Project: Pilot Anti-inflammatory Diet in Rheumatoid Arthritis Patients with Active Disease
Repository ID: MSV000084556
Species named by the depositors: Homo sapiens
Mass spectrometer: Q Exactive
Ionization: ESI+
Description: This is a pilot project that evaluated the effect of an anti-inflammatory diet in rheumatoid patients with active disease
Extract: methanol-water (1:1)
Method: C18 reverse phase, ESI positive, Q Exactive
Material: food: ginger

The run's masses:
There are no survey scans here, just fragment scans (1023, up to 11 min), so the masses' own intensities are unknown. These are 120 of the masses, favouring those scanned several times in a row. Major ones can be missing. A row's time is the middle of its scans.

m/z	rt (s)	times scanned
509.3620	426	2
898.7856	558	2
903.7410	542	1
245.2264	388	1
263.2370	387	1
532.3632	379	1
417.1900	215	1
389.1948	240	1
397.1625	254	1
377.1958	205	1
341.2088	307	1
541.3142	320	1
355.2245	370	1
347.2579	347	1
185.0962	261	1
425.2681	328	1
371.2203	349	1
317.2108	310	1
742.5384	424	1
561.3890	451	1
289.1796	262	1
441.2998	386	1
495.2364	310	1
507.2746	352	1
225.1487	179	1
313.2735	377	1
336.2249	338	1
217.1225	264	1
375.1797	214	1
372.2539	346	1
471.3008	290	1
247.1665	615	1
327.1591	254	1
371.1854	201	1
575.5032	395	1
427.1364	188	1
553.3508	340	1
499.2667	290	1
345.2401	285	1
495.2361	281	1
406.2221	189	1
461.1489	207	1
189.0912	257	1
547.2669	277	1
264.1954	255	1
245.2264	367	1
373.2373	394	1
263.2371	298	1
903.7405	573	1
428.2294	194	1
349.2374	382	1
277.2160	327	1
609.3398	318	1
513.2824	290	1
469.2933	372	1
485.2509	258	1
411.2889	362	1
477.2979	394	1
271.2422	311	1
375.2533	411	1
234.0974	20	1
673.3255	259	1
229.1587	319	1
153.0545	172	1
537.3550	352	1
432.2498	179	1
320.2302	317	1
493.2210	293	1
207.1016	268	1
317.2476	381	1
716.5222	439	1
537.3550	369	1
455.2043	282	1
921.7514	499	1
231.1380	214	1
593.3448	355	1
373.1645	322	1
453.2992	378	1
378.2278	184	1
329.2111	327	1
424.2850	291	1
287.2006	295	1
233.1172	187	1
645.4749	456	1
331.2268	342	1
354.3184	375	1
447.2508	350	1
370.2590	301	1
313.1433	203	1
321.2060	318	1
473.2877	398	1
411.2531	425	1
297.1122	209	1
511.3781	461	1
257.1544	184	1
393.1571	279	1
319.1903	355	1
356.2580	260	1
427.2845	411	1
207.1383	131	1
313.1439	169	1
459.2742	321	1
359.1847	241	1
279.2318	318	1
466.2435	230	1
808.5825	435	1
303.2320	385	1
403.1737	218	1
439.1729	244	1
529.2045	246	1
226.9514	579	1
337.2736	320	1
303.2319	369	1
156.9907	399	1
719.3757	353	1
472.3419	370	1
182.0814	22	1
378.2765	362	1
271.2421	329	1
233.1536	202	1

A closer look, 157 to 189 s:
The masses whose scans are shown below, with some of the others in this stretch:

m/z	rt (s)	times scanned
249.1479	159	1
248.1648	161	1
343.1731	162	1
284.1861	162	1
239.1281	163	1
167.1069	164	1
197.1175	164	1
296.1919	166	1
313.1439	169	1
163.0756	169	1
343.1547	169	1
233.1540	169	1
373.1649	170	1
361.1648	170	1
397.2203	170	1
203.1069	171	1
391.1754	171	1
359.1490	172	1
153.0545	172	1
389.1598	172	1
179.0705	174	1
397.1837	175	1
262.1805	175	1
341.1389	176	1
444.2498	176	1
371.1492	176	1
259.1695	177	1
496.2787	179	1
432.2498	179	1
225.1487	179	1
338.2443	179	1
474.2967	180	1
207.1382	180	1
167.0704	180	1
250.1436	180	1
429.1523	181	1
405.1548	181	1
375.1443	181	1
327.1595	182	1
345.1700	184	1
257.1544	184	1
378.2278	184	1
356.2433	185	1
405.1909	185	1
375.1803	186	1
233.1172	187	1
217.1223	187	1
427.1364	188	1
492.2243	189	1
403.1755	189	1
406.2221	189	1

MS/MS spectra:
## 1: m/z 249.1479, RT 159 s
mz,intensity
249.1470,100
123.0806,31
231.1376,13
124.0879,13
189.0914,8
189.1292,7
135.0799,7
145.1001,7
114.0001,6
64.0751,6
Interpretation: Precursor loses H2O to 231.1376. Small ions: 123.0806 C8H11O+.

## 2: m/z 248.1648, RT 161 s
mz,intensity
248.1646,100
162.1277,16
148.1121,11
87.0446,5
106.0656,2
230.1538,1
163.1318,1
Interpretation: Ion C15H22NO2+, likely [M+H]+ of C15H21NO2; structure open.
Annotated peaks:
- m/z 87.0446 C4H7O2+
- m/z 106.0656 C7H8N+
- m/z 148.1121 C10H14N+
- m/z 162.1277 C11H16N+ loss of C4H6O2
- m/z 230.1538 C15H20NO+ loss of H2O
- m/z 248.1646 precursor

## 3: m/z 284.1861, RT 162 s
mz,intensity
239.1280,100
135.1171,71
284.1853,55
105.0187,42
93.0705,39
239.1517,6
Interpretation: Ion C15H26NO4+, likely [M+NH4]+ of C15H22O4; structure open.
Annotated peaks:
- m/z 93.0705 C7H9+
- m/z 105.0187 C3H5O4+
- m/z 135.1171 C10H15+
- m/z 239.1280 C13H19O4+ loss of C2H7N
- m/z 284.1853 precursor

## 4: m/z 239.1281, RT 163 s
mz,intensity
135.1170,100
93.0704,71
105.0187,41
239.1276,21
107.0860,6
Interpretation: The ion is C13H19O4+.
Annotated peaks:
- m/z 93.0704 C7H9+
- m/z 105.0187 C3H5O4+
- m/z 107.0860 C8H11+
- m/z 135.1170 C10H15+
- m/z 239.1276 precursor

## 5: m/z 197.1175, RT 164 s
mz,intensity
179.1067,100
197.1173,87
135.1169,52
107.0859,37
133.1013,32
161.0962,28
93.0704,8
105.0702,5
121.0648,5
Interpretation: [M+H]+ of Loliolide (C11H16O3); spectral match. CC1(C)CC(O)CC2(C)OC(=O)C=C12. Compound class: Organoheterocyclic compounds / Benzofurans.
Annotated peaks:
- m/z 93.0704 C7H9+
- m/z 105.0702 C8H9+ loss of C3H8O3
- m/z 107.0859 C8H11+ loss of C3H6O3
- m/z 121.0648 C8H9O+ loss of C3H8O2
- m/z 133.1013 C10H13+ loss of CH2O2 + H2O
- m/z 135.1169 C10H15+ loss of CH2O3
- m/z 161.0962 C11H13O+ loss of 2 H2O
- m/z 179.1067 C11H15O2+ loss of H2O
- m/z 197.1173 precursor

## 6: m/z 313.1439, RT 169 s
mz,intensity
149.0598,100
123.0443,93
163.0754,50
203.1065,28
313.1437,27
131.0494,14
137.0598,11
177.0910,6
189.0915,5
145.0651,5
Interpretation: Level 3: related to the [M+H-H2O]+ ion of Knemolic acid B, O=C(O)c1c(O)cccc1CCCCCCc1ccc2c(c1)OCO2, with -C (-12.0000 Da). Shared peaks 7, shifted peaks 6. Ion formula C19H21O4+. The formula is firmer than the structure.
Annotated peaks:
- m/z 123.0443 C7H7O2+
- m/z 131.0494 C9H7O+
- m/z 145.0651 C10H9O+
- m/z 149.0598 C9H9O2+
- m/z 163.0754 C10H11O2+
- m/z 177.0910 C11H13O2+
- m/z 189.0915 C12H13O2+
- m/z 203.1065 C13H15O2+
- m/z 313.1437 precursor

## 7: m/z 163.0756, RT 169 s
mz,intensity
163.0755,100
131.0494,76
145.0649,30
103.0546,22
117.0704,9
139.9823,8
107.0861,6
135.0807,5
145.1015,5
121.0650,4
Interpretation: Ion C10H11O2+, likely [M+H]+ of C10H10O2; structure open.
Annotated peaks:
- m/z 103.0546 C8H7+ loss of C2H4O2
- m/z 107.0861 C8H11+ loss of C2O2
- m/z 117.0704 C9H9+ loss of CH2O2
- m/z 121.0650 C8H9O+ loss of C2H2O
- m/z 131.0494 C9H7O+ loss of CH4O
- m/z 135.0807 C9H11O+ loss of CO
- m/z 145.0649 C10H9O+ loss of H2O
- m/z 163.0755 precursor

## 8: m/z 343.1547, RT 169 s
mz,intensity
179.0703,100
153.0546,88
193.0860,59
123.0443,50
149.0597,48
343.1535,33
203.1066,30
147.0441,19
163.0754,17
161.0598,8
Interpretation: The ion is C20H23O5+.
Annotated peaks:
- m/z 123.0443 C7H7O2+
- m/z 147.0441 C9H7O2+
- m/z 149.0597 C9H9O2+
- m/z 153.0546 C8H9O3+
- m/z 161.0598 C10H9O2+
- m/z 163.0754 C10H11O2+
- m/z 179.0703 C10H11O3+
- m/z 193.0860 C11H13O3+
- m/z 203.1066 C13H15O2+
- m/z 343.1535 precursor

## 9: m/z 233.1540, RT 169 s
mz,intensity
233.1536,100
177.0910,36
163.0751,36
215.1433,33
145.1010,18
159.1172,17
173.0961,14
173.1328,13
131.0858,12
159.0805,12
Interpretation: The ion is C15H21O2+. Likely class: Prenol lipids.
Candidates for C15H20O2 [M+H]+, with the chance of each:
- C=C1C(=O)OC2CC3(C)CCCC(=C)C3CC12, p=0.35
- something else, p=0.65
Annotated peaks:
- m/z 131.0858 C10H11+
- m/z 145.1010 C11H13+ loss of C4H8O2
- m/z 159.0805 C11H11O+ loss of C4H10O
- m/z 159.1172 C12H15+ loss of C3H6O2
- m/z 163.0751 C10H11O2+ loss of C5H10
- m/z 173.0961 C12H13O+ loss of C3H8O
- m/z 173.1328 C13H17+ loss of C2H4O2
- m/z 177.0910 C11H13O2+ loss of C4H8
- m/z 215.1433 C15H19O+ loss of H2O
- m/z 233.1536 precursor

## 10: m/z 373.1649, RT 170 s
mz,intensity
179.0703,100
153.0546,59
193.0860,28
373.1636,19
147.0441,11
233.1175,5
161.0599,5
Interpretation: The ion is C21H25O6+.
Annotated peaks:
- m/z 147.0441 C9H7O2+
- m/z 153.0546 C8H9O3+
- m/z 161.0599 C10H9O2+
- m/z 179.0703 C10H11O3+
- m/z 193.0860 C11H13O3+
- m/z 233.1175 C14H17O3+
- m/z 373.1636 precursor

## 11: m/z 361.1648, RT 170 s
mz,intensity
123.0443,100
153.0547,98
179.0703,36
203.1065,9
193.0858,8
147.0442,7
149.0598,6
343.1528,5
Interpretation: The ion is C20H25O6+.
Annotated peaks:
- m/z 123.0443 C7H7O2+
- m/z 147.0442 C9H7O2+
- m/z 149.0598 C9H9O2+
- m/z 153.0547 C8H9O3+
- m/z 179.0703 C10H11O3+
- m/z 193.0858 C11H13O3+
- m/z 203.1065 C13H15O2+

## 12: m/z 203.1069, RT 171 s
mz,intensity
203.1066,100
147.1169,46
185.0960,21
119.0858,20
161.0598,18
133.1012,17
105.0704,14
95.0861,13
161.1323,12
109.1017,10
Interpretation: The ion is C13H15O2+. May be an in-source fragment.
Annotated peaks:
- m/z 95.0861 C7H11+
- m/z 105.0704 C8H9+ loss of C5H6O2
- m/z 119.0858 C9H11+ loss of C4H4O2
- m/z 133.1012 C10H13+ loss of C3H2O2
- m/z 147.1169 C11H15+ loss of C2O2
- m/z 161.0598 C10H9O2+ loss of C3H6
- m/z 185.0960 C13H13O+ loss of H2O
- m/z 203.1066 precursor

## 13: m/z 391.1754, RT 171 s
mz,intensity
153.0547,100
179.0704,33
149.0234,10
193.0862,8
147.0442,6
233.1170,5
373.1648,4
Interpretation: Ion C21H27O7+, likely [M+H]+ of C21H26O7; structure open. Likely class: Diarylheptanoids.
Candidates for C21H26O7 [M+H]+, with the chance of each:
- COc1cc(CCC(=O)CC(O)CCc2cc(O)c(O)c(OC)c2)ccc1O, p=0.09
- COc1cc(CCC=CC(O)CCc2cc(O)c(O)c(OC)c2)cc(O)c1O (in silico), p=0.03
- something else, p=0.88
Annotated peaks:
- m/z 147.0442 C9H7O2+
- m/z 149.0234 C8H5O3+
- m/z 153.0547 C8H9O3+
- m/z 179.0704 C10H11O3+
- m/z 193.0862 C11H13O3+
- m/z 233.1170 C14H17O3+
- m/z 373.1648 C21H25O6+ loss of H2O

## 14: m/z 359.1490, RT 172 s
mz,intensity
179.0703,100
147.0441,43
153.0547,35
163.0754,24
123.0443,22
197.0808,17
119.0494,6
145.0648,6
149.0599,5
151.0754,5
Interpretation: The ion is C20H23O6+.
Annotated peaks:
- m/z 119.0494 C8H7O+
- m/z 123.0443 C7H7O2+
- m/z 145.0648 C10H9O+
- m/z 147.0441 C9H7O2+
- m/z 149.0599 C9H9O2+
- m/z 151.0754 C9H11O2+
- m/z 153.0547 C8H9O3+
- m/z 163.0754 C10H11O2+
- m/z 179.0703 C10H11O3+
- m/z 197.0808 C10H13O4+

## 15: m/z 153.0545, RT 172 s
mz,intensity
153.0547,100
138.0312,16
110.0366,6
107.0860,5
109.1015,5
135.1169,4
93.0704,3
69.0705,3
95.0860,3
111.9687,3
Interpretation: The ion is C8H9O3+. May be an in-source fragment.
Annotated peaks:
- m/z 69.0705 C5H9+ loss of C3O3
- m/z 110.0366 C6H6O2+•
- m/z 138.0312 C7H6O3+•
- m/z 153.0547 precursor

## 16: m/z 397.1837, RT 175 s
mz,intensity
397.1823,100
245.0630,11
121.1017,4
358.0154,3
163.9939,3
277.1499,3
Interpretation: Best ion formula, uncertain: C18H30NaO8+.
Annotated peaks:
- m/z 121.1017 C9H13+
- m/z 245.0630 C8H14NaO7+
- m/z 397.1823 precursor

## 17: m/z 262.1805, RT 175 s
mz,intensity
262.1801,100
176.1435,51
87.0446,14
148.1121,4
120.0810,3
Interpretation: Best ion formula, uncertain: C16H24NO2+.
Annotated peaks:
- m/z 87.0446 C4H7O2+
- m/z 120.0810 C8H10N+
- m/z 148.1121 C10H14N+
- m/z 176.1435 C12H18N+ loss of C4H6O2
- m/z 262.1801 precursor

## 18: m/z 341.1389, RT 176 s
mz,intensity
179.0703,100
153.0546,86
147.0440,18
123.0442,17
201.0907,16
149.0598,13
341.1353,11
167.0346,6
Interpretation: The ion is C20H21O5+.
Annotated peaks:
- m/z 123.0442 C7H7O2+
- m/z 147.0440 C9H7O2+
- m/z 149.0598 C9H9O2+
- m/z 153.0546 C8H9O3+
- m/z 167.0346 C8H7O4+
- m/z 179.0703 C10H11O3+
- m/z 201.0907 C13H13O2+
- m/z 341.1353 precursor

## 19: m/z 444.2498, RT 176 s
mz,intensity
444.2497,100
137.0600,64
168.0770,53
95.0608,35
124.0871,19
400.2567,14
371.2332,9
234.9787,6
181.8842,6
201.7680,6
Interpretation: Best ion formula, uncertain: C24H34N3O5+. A better scan would help confirm this.
Annotated peaks:
- m/z 95.0608 C5H7N2+
- m/z 124.0871 C6H10N3+
- m/z 168.0770 C7H10N3O2+
- m/z 371.2332 C22H31N2O3+ loss of C2H3NO2
- m/z 444.2497 precursor

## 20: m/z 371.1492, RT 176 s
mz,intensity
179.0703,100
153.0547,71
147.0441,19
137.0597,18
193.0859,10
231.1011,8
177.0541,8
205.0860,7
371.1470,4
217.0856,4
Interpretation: The ion is C21H23O6+.
Annotated peaks:
- m/z 147.0441 C9H7O2+
- m/z 153.0547 C8H9O3+
- m/z 177.0541 C10H9O3+
- m/z 179.0703 C10H11O3+
- m/z 193.0859 C11H13O3+
- m/z 205.0860 C12H13O3+
- m/z 217.0856 C13H13O3+
- m/z 231.1011 C14H15O3+
- m/z 371.1470 precursor

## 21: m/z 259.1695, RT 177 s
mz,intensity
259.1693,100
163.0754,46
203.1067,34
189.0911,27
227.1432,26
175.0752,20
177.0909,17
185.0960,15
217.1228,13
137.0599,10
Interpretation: The ion is C17H23O2+.
Annotated peaks:
- m/z 163.0754 C10H11O2+ loss of C7H12
- m/z 175.0752 C11H11O2+ loss of C6H12
- m/z 177.0909 C11H13O2+ loss of C6H10
- m/z 185.0960 C13H13O+ loss of C4H10O
- m/z 189.0911 C12H13O2+ loss of C5H10
- m/z 203.1067 C13H15O2+ loss of C4H8
- m/z 217.1228 C14H17O2+ loss of C3H6
- m/z 227.1432 C16H19O+ loss of CH4O
- m/z 259.1693 precursor

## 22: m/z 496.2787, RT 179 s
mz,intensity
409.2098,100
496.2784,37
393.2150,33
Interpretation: Formula candidates: C26H39N3NaO5+, score 0.11.

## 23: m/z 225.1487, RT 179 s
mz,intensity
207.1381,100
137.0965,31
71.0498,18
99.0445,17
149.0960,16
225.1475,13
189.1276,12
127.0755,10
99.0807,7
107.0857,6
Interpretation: Ion C13H21O3+, likely [M+H]+ of C13H20O3; structure open.
Annotated peaks:
- m/z 71.0498 C4H7O+
- m/z 99.0445 C5H7O2+
- m/z 99.0807 C6H11O+
- m/z 107.0857 C8H11+
- m/z 127.0755 C7H11O2+ loss of C6H10O
- m/z 137.0965 C9H13O+ loss of C4H8O2
- m/z 149.0960 C10H13O+ loss of C3H8O2
- m/z 189.1276 C13H17O+ loss of 2 H2O
- m/z 207.1381 C13H19O2+ loss of H2O
- m/z 225.1475 precursor

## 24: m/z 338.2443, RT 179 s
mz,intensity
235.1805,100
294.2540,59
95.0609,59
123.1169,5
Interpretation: Best ion formula, uncertain: C18H32N3O3+.
Annotated peaks:
- m/z 95.0609 C5H7N2+
- m/z 123.1169 C9H15+
- m/z 235.1805 C14H23N2O+
- m/z 294.2540 C17H32N3O+ loss of CO2

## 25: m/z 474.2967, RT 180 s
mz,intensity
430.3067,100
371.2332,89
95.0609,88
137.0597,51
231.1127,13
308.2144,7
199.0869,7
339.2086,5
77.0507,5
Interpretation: Best ion formula, uncertain: C26H40N3O5+.
Annotated peaks:
- m/z 95.0609 C5H7N2+
- m/z 199.0869 C12H11N2O+
- m/z 231.1127 C13H15N2O2+
- m/z 339.2086 C21H27N2O2+
- m/z 371.2332 C22H31N2O3+
- m/z 430.3067 C25H40N3O3+ loss of CO2

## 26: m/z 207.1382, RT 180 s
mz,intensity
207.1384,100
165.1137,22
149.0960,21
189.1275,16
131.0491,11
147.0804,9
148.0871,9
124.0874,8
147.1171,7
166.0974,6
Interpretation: The ion is C13H19O2+.
Candidates for C13H18O2 [M+H]+, with the chance of each:
- CC1=CCC2(O1)C(C)=CC(=O)CC2(C)C, p=0.10
- 2,4,4-trimethyl-3-(3-oxobutyl)cyclohexa-2,5-dien-1-one, CC(=O)CCC1=C(C)C(=O)C=CC1(C)C, p=0.09
- CC1=C2CC(C)CC(=O)C2(C)CCC1=O, p=0.08
- 4-Oxo-b-ionone, CC(=O)C=CC1=C(C)C(=O)CCC1(C)C, p=0.07
- something else, p=0.66
Annotated peaks:
- m/z 147.0804 C10H11O+ loss of C3H8O
- m/z 147.1171 C11H15+ loss of C2H4O2
- m/z 149.0960 C10H13O+ loss of C3H6O
- m/z 189.1275 C13H17O+ loss of H2O
- m/z 207.1384 precursor

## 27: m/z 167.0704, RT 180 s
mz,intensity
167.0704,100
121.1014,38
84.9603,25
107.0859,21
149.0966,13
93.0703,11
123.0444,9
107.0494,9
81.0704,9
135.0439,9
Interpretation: Ion C9H11O3+, likely [M+H]+ of C9H10O3; structure open.
Annotated peaks:
- m/z 81.0704 C6H9+ loss of C3H2O3
- m/z 93.0703 C7H9+ loss of C2H2O3
- m/z 107.0494 C7H7O+ loss of C2H4O2
- m/z 123.0444 C7H7O2+ loss of C2H4O
- m/z 135.0439 C8H7O2+ loss of CH4O
- m/z 167.0704 precursor

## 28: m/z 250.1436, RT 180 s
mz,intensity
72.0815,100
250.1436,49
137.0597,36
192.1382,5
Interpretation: The ion is C14H20NO3+. Likely class: Phenols.
Annotated peaks:
- m/z 72.0815 C4H10N+
- m/z 192.1382 C12H18NO+ loss of C2H2O2
- m/z 250.1436 precursor

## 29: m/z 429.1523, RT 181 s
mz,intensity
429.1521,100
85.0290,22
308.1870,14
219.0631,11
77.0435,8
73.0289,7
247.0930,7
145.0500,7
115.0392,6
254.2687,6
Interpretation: Small ions: 145.0500 C6H9O4+, 115.0392 C5H7O3+, 85.0290 C4H5O2+, 73.0289 C3H5O2+.

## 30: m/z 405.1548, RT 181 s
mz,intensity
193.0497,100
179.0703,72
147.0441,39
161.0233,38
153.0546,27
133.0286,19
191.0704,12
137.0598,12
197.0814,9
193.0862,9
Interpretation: Ion C21H25O8+, likely [M+H]+ of C21H24O8; structure open.
Annotated peaks:
- m/z 133.0286 C8H5O2+
- m/z 147.0441 C9H7O2+
- m/z 153.0546 C8H9O3+
- m/z 161.0233 C9H5O3+
- m/z 179.0703 C10H11O3+
- m/z 191.0704 C11H11O3+
- m/z 193.0497 C10H9O4+
- m/z 193.0862 C11H13O3+
- m/z 197.0814 C10H13O4+

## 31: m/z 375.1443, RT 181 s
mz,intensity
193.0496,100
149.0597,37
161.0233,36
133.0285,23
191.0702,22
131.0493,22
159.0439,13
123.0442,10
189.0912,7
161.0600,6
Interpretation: The ion is C20H23O7+.
Annotated peaks:
- m/z 123.0442 C7H7O2+
- m/z 131.0493 C9H7O+
- m/z 133.0285 C8H5O2+
- m/z 149.0597 C9H9O2+
- m/z 159.0439 C10H7O2+
- m/z 161.0233 C9H5O3+
- m/z 161.0600 C10H9O2+
- m/z 189.0912 C12H13O2+
- m/z 191.0702 C11H11O3+
- m/z 193.0496 C10H9O4+

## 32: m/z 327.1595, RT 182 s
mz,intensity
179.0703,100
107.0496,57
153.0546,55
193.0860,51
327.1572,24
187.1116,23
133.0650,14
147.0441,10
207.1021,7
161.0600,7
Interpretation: The ion is C20H23O4+.
Annotated peaks:
- m/z 107.0496 C7H7O+
- m/z 133.0650 C9H9O+
- m/z 147.0441 C9H7O2+
- m/z 153.0546 C8H9O3+
- m/z 161.0600 C10H9O2+
- m/z 179.0703 C10H11O3+
- m/z 187.1116 C13H15O+
- m/z 193.0860 C11H13O3+
- m/z 207.1021 C12H15O3+
- m/z 327.1572 precursor

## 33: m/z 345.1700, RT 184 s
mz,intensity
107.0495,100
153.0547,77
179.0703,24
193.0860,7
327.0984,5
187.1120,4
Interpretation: The ion is C20H25O5+.
Annotated peaks:
- m/z 107.0495 C7H7O+
- m/z 153.0547 C8H9O3+
- m/z 179.0703 C10H11O3+
- m/z 187.1120 C13H15O+
- m/z 193.0860 C11H13O3+

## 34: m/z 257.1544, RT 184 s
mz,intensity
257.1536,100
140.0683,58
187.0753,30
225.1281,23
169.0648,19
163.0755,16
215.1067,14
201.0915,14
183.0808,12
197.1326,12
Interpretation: Best ion formula, uncertain: C17H21O2+.
Annotated peaks:
- m/z 163.0755 C10H11O2+ loss of C7H10
- m/z 169.0648 C12H9O+ loss of C5H12O
- m/z 183.0808 C13H11O+ loss of C4H10O
- m/z 187.0753 C12H11O2+ loss of C5H10
- m/z 197.1326 C15H17+ loss of C2H4O2
- m/z 201.0915 C13H13O2+ loss of C4H8
- m/z 215.1067 C14H15O2+ loss of C3H6
- m/z 225.1281 C16H17O+ loss of CH4O
- m/z 257.1536 precursor

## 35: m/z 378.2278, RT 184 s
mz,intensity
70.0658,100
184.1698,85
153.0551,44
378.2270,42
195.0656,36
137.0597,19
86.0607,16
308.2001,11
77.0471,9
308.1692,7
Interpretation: Best ion formula, uncertain: C21H32NO5+.
Annotated peaks:
- m/z 70.0658 C4H8N+
- m/z 86.0607 C4H8NO+
- m/z 153.0551 C8H9O3+
- m/z 184.1698 C11H22NO+
- m/z 195.0656 C10H11O4+
- m/z 378.2270 precursor

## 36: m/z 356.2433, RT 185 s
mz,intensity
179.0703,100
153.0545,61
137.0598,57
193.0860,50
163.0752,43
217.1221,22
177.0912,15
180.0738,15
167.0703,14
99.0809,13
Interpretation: Best ion formula, uncertain: C19H34NO5+.
Annotated peaks:
- m/z 99.0809 C6H11O+
- m/z 153.0545 C8H9O3+
- m/z 163.0752 C10H11O2+
- m/z 167.0703 C9H11O3+
- m/z 177.0912 C11H13O2+
- m/z 179.0703 C10H11O3+
- m/z 193.0860 C11H13O3+

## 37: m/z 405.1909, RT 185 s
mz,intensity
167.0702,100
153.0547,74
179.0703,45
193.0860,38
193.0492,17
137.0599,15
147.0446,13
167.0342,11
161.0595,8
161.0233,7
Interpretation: Ion C22H29O7+, likely [M+H]+ of C22H28O7; structure open.
Annotated peaks:
- m/z 147.0446 C9H7O2+
- m/z 153.0547 C8H9O3+
- m/z 161.0233 C9H5O3+
- m/z 161.0595 C10H9O2+
- m/z 167.0342 C8H7O4+
- m/z 167.0702 C9H11O3+
- m/z 179.0703 C10H11O3+
- m/z 193.0492 C10H9O4+
- m/z 193.0860 C11H13O3+

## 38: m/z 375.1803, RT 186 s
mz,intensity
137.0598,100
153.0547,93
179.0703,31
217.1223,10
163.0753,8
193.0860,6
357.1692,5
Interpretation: The ion is C21H27O6+.
Annotated peaks:
- m/z 153.0547 C8H9O3+
- m/z 163.0753 C10H11O2+
- m/z 179.0703 C10H11O3+
- m/z 193.0860 C11H13O3+
- m/z 217.1223 C14H17O2+
- m/z 357.1692 C21H25O5+ loss of H2O

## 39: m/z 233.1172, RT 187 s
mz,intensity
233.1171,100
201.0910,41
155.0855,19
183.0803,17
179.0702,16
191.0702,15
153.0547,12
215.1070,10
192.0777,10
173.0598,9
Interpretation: The ion is C14H17O3+.
Annotated peaks:
- m/z 153.0547 C8H9O3+ loss of C6H8
- m/z 155.0855 C12H11+ loss of C2H6O3
- m/z 173.0598 C11H9O2+ loss of C3H8O
- m/z 179.0702 C10H11O3+ loss of C4H6
- m/z 183.0803 C13H11O+
- m/z 191.0702 C11H11O3+ loss of C3H6
- m/z 192.0777 C11H12O3+•
- m/z 201.0910 C13H13O2+ loss of CH4O
- m/z 215.1070 C14H15O2+ loss of H2O
- m/z 233.1171 precursor

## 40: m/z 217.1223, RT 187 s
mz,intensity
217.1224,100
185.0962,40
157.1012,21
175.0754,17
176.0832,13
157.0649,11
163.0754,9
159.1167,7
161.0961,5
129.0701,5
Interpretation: The ion is C14H17O2+.
Annotated peaks:
- m/z 129.0701 C10H9+ loss of C4H8O2
- m/z 157.0649 C11H9O+ loss of C3H8O
- m/z 157.1012 C12H13+ loss of C2H4O2
- m/z 159.1167 C12H15+ loss of C2H2O2
- m/z 161.0961 C11H13O+ loss of C3H4O
- m/z 163.0754 C10H11O2+ loss of C4H6
- m/z 175.0754 C11H11O2+ loss of C3H6
- m/z 176.0832 C11H12O2+•
- m/z 185.0962 C13H13O+ loss of CH4O
- m/z 217.1224 precursor

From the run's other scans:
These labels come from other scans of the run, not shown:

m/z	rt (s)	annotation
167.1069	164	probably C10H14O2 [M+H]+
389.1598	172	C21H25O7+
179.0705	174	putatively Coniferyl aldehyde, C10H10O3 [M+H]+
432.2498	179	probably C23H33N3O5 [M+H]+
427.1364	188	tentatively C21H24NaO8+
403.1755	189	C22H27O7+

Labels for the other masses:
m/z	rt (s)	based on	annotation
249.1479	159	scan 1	unknown
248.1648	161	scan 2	probably C15H21NO2 [M+H]+
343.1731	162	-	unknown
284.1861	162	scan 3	probably C15H22O4 [M+NH4]+
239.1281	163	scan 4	C13H19O4+
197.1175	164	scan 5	putatively Loliolide, C11H16O3 [M+H]+
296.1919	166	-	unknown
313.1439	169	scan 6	C19H21O4+
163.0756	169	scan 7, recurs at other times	probably C10H10O2 [M+H]+ (perhaps background, or a peak's tail)
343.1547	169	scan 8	C20H23O5+
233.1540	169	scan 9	C15H21O2+
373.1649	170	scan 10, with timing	probably [M+H-H2O]+ of the molecule that gives 391.1754 (C21H26O7)
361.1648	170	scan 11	C20H25O6+
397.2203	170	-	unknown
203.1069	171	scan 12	C13H15O2+
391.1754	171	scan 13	probably C21H26O7 [M+H]+
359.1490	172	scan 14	C20H23O6+
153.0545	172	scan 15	C8H9O3+
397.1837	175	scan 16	tentatively C18H30NaO8+
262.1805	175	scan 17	tentatively C16H24NO2+
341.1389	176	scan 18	C20H21O5+
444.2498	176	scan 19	tentatively C24H34N3O5+
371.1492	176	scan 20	C21H23O6+
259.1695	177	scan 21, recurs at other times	C17H23O2+ (perhaps background, or a peak's tail)
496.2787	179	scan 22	unknown
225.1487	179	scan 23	probably C13H20O3 [M+H]+
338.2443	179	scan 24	tentatively C18H32N3O3+
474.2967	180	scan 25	tentatively C26H40N3O5+
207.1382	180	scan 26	C13H19O2+
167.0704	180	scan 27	probably C9H10O3 [M+H]+
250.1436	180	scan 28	C14H20NO3+
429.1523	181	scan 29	unknown
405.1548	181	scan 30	probably C21H24O8 [M+H]+
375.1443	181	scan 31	C20H23O7+
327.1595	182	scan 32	C20H23O4+
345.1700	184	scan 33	C20H25O5+
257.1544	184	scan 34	tentatively C17H21O2+
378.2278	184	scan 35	tentatively C21H32NO5+
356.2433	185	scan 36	tentatively C19H34NO5+
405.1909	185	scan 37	probably C22H28O7 [M+H]+
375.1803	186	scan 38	C21H27O6+
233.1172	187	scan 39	C14H17O3+
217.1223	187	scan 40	C14H17O2+
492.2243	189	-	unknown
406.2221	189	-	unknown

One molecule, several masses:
- At 171 s, 2 masses probably come from one molecule, C21H26O7: 391.1754 [M+H]+ and 373.1649 [M+H-H2O]+.